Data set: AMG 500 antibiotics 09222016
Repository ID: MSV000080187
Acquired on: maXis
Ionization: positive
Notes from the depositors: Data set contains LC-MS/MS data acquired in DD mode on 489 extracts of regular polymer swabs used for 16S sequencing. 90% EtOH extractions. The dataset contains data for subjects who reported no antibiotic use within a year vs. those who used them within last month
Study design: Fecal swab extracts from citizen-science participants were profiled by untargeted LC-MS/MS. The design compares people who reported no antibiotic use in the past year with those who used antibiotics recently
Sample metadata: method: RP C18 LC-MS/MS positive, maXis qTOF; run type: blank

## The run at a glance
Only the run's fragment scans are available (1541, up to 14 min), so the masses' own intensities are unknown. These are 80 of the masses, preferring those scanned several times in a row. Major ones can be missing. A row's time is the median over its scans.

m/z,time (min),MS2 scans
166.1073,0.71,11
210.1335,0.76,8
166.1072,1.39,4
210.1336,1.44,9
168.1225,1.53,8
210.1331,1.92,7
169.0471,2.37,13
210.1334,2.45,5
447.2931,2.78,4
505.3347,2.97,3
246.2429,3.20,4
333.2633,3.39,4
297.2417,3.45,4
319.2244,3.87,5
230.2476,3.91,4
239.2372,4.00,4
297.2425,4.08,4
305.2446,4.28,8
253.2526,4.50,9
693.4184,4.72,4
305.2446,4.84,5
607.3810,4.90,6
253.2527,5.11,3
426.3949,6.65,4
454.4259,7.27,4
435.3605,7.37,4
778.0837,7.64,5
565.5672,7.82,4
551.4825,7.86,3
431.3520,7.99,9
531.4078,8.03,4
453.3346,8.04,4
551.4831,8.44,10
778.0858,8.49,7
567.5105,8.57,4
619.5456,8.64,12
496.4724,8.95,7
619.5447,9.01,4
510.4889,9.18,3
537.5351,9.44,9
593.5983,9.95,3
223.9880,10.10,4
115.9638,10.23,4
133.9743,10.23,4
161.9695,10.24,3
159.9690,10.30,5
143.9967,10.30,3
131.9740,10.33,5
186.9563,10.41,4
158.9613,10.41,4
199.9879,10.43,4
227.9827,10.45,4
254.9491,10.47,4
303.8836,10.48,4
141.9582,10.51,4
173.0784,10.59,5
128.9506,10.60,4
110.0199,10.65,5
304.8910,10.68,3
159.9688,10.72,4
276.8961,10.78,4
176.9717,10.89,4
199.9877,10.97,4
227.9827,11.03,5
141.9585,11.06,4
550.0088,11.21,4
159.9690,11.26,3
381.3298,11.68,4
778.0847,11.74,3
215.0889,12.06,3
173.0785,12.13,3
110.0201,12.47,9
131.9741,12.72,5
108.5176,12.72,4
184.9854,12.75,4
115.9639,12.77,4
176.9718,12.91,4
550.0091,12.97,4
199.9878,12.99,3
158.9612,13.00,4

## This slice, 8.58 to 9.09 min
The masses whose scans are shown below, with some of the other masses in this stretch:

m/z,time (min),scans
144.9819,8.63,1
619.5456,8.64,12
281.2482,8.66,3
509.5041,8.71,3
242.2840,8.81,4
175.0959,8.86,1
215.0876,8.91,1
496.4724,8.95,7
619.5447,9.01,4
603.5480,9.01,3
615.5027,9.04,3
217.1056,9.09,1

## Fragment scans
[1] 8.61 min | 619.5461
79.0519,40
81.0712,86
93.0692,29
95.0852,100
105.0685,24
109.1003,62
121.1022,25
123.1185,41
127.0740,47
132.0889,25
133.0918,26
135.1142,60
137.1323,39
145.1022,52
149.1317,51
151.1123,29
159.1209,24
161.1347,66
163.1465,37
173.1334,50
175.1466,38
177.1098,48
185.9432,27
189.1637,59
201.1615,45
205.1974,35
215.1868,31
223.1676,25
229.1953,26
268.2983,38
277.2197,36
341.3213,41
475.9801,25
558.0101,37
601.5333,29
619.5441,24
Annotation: Losses from the precursor: H2O to 601.5333. Small ions: 173.1334 C13H17+, 151.1123 C10H15O+, 149.1317 C11H17+, 137.1323 C10H17+, 95.0852 C7H11+, 93.0692 C7H9+. No confident formula. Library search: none.

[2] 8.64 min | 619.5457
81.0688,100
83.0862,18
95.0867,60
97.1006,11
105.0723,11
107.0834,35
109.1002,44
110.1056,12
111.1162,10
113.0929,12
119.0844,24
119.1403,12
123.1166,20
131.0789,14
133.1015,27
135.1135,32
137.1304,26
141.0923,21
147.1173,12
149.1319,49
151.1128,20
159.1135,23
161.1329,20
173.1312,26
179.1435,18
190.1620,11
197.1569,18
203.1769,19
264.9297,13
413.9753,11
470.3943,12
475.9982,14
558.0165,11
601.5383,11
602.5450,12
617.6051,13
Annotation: Small ions: 161.1329 C12H17+, 149.1319 C11H17+, 147.1173 C11H15+, 133.1015 C10H13+, 123.1166 C9H15+, 111.1162 C8H15+, 97.1006 C7H13+, 83.0862 C6H11+. No confident formula. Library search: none.

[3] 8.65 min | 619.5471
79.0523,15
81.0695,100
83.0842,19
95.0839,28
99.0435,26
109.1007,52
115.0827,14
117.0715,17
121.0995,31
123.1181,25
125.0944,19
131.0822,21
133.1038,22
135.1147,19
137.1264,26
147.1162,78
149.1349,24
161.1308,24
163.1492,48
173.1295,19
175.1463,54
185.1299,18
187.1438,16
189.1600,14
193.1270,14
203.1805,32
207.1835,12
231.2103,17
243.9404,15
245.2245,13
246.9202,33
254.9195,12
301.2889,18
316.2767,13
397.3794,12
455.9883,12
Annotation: Small ions: 147.1162 C11H15+, 109.1007 C8H13+, 81.0695 C6H9+. No confident formula. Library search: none.

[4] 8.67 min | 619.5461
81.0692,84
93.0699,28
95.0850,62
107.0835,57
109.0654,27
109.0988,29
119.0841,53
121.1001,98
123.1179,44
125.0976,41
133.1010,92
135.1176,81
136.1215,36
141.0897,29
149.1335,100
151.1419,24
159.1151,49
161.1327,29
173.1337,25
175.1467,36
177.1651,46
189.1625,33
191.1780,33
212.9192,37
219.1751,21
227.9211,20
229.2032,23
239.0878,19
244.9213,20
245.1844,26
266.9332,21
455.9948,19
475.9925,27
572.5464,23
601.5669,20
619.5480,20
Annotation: Small ions: 161.1327 C12H17+, 135.1176 C10H15+, 133.1010 C10H13+, 109.0654 C7H9O+, 95.0850 C7H11+, 93.0699 C7H9+, 81.0692 C6H9+. No confident formula. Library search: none.

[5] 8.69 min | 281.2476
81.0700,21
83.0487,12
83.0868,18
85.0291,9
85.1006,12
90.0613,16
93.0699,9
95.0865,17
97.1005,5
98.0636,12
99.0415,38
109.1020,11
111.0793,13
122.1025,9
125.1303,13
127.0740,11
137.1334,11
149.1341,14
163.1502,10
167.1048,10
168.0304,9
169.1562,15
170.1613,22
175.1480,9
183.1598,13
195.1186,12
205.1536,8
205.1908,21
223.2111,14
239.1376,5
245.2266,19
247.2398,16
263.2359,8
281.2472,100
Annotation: The ion is C18H33O2+.

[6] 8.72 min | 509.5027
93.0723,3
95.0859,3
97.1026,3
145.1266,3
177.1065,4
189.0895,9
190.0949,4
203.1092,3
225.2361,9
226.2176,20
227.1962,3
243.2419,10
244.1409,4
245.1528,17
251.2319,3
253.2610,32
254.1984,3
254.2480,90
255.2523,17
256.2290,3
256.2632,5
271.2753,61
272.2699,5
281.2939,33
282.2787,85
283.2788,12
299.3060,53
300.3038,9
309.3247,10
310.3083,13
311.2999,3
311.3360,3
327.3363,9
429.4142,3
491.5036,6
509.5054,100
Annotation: C32H65N2O2+; most likely C32H64N2O2 as [M+H]+. No structure assigned. Class: Fatty Acyls.
Ranked candidates for C32H64N2O2 [M+H]+: N-[2-(tetradecanoylamino)ethyl]hexadecanamide, CCCCCCCCCCCCCCCC(=O)NCCNC(=O)CCCCCCCCCCCCC 0.50; other 0.50
Assigned peaks: 509.5054: C32H65N2O2+ precursor; 327.3363: C20H43N2O+; 310.3083: C20H40NO+; 309.3247: C20H41N2+; 299.3060: C18H39N2O+; 282.2787: C18H36NO+; 281.2939: C18H37N2+; 271.2753: C16H35N2O+; 256.2632: C16H34NO+; 254.2480: C16H32NO+; 243.2419: C14H31N2O+; 226.2176: C14H28NO+

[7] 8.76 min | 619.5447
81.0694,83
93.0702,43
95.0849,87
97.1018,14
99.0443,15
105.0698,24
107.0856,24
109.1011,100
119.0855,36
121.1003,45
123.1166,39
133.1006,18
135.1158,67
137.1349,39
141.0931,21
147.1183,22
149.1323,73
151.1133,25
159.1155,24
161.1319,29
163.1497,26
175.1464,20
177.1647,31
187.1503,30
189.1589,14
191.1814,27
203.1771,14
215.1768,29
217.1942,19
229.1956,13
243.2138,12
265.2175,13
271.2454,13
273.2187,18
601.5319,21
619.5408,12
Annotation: Losses from the precursor: H2O to 601.5319. Small ions: 161.1319 C12H17+, 149.1323 C11H17+, 133.1006 C10H13+, 123.1166 C9H15+, 121.1003 C9H13+, 119.0855 C9H11+, 109.1011 C8H13+, 107.0856 C8H11+, 105.0698 C8H9+, 99.0443 C5H7O2+, 97.1018 C7H13+, 95.0849 C7H11+, 93.0702 C7H9+, 81.0694 C6H9+. No confident formula. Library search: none.

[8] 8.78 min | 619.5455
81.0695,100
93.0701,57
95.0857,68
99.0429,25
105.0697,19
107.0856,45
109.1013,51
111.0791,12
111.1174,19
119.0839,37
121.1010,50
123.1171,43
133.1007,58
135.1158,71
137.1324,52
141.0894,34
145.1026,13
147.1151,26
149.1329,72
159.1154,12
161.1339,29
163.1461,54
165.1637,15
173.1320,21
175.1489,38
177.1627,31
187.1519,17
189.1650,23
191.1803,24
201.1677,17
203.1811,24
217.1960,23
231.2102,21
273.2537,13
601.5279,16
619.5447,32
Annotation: Small ions: 173.1320 C13H17+, 165.1637 C12H21+, 149.1329 C11H17+, 137.1324 C10H17+, 133.1007 C10H13+, 123.1171 C9H15+, 121.1010 C9H13+, 111.1174 C8H15+, 109.1013 C8H13+, 107.0856 C8H11+, 105.0697 C8H9+, 95.0857 C7H11+, 93.0701 C7H9+, 81.0695 C6H9+. No confident formula. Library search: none.

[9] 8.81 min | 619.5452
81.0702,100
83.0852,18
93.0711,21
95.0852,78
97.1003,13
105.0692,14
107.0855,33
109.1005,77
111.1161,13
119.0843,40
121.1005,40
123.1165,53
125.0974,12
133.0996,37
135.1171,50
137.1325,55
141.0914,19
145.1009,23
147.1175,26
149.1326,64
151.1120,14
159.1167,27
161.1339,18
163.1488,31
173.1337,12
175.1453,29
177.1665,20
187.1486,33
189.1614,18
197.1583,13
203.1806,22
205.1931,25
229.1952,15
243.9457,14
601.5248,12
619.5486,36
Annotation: Ranked ion formulas (unconfirmed): C43H71O2+, score 0.74. Assuming C43H71O2+: peaks explained: 229.1952 C17H25+, 203.1806 C15H23+, 187.1486 C14H19+, 163.1488 C12H19+, 159.1167 C12H15+, 151.1120 C10H15O+, 149.1326 C11H17+, 147.1175 C11H15+, 145.1009 C11H13+, 141.0914 C8H13O2+, 137.1325 C10H17+, 135.1171 C10H15+, 123.1165 C9H15+, 121.1005 C9H13+, 111.1161 C8H15+, 109.1005 C8H13+, 107.0855 C8H11+, 105.0692 C8H9+, 97.1003 C7H13+, 95.0852 C7H11+, 83.0852 C6H11+, 81.0702 C6H9+. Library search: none.

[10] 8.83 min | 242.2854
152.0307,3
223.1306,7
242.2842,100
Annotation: The ion is C16H36N+. A better scan would help confirm this.

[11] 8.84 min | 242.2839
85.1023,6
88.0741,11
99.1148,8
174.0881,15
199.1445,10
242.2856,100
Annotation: The ion is C16H36N+.

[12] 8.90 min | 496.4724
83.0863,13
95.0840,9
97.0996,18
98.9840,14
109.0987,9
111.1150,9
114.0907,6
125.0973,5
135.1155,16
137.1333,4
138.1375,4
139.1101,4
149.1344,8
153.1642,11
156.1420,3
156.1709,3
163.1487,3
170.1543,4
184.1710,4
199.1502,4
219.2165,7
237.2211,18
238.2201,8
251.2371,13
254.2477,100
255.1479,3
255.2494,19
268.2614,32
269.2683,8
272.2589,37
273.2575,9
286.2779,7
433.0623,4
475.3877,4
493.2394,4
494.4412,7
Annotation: C31H62NO3+; most likely C31H61NO3 as [M+H]+. No structure assigned. A better scan would help confirm this.
Assigned peaks: 272.2589: C16H34NO2+; 254.2477: C16H32NO+; 251.2371: C17H31O+; 237.2211: C16H29O+; 170.1543: C10H20NO+; 153.1642: C11H21+; 137.1333: C10H17+; 114.0907: C6H12NO+; 83.0863: C6H11+

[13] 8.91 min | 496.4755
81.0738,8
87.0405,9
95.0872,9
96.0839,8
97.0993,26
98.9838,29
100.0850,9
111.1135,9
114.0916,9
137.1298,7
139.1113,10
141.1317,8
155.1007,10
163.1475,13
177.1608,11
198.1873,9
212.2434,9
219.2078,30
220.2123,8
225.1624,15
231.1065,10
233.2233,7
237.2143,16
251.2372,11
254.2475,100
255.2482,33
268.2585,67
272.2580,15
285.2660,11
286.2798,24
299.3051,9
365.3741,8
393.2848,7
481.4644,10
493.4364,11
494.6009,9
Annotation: The ion is C31H62NO3+. A better scan would help confirm this. Some main peaks are unassigned, so the spectrum may be mixed.

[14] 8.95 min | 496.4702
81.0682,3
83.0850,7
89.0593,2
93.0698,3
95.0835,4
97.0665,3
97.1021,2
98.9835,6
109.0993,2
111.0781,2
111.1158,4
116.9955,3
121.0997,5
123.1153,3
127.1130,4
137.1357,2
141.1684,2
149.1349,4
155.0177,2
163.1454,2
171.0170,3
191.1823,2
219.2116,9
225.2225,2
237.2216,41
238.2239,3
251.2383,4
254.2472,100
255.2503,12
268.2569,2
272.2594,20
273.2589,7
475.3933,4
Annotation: C31H62NO3+; most likely C31H61NO3 as [M+H]+. No structure assigned.
Assigned peaks: 272.2594: C16H34NO2+; 254.2472: C16H32NO+; 251.2383: C17H31O+; 237.2216: C16H29O+; 219.2116: C16H27+; 111.1158: C8H15+; 83.0850: C6H11+

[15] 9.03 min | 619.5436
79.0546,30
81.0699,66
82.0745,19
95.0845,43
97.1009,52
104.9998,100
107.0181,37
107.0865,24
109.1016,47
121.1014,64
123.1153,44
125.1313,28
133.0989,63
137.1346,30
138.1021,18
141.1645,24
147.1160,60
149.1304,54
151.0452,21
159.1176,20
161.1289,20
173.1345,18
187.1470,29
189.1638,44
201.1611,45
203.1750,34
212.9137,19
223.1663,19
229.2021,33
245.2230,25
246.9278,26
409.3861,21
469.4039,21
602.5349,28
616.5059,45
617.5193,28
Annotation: Small ions: 159.1176 C12H15+, 147.1160 C11H15+, 141.1645 C10H21+, 138.1021 C7H12N3+, 121.1014 C9H13+, 109.1016 C8H13+, 97.1009 C7H13+, 81.0699 C6H9+, 79.0546 C6H7+. No confident formula. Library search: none.

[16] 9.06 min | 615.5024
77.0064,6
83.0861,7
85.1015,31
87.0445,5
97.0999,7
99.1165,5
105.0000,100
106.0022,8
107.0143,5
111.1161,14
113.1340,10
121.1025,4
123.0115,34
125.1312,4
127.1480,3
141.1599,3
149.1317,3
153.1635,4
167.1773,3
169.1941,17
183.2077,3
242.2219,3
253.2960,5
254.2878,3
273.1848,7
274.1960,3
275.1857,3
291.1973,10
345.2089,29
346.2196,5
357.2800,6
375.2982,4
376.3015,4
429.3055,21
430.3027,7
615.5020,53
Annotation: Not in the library, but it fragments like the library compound (CCCCCCCCCCCCOC(=O)CCSCCC(=O)OCCCCCCC(O)CCCCC) offset by +84.0939 = +C6H12. (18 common, 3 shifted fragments) Ion C36H71O5S+, neutral C36H70O5S. The link is tentative.
Assigned peaks: 615.5020: C36H71O5S+ precursor; 429.3055: C24H45O4S+; 357.2800: C21H41O2S+; 345.2089: C18H33O4S+; 291.1973: C15H31O3S+; 273.1848: C18H25O2+; 169.1941: C12H25+; 127.1480: C9H19+; 123.0115: C3H7O3S+; 111.1161: C8H15+; 105.0000: C3H5O2S+; 99.1165: C7H15+; 85.1015: C6H13+; 83.0861: C6H11+; 77.0064: C2H5OS+

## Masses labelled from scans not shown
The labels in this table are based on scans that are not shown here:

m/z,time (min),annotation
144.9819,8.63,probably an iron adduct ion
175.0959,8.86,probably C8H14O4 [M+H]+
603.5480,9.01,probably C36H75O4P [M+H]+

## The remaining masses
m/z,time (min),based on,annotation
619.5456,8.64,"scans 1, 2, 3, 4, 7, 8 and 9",unknown
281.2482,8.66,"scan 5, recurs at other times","probably C18H33O2+ (perhaps background, or a peak's tail)"
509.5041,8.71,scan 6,probably C32H64N2O2 [M+H]+
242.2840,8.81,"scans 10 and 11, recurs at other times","probably C16H36N+ (perhaps background, or a peak's tail)"
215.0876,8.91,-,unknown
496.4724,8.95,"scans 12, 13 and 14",probably C31H61NO3 [M+H]+
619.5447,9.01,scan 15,unknown
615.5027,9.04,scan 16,C36H71O5S+
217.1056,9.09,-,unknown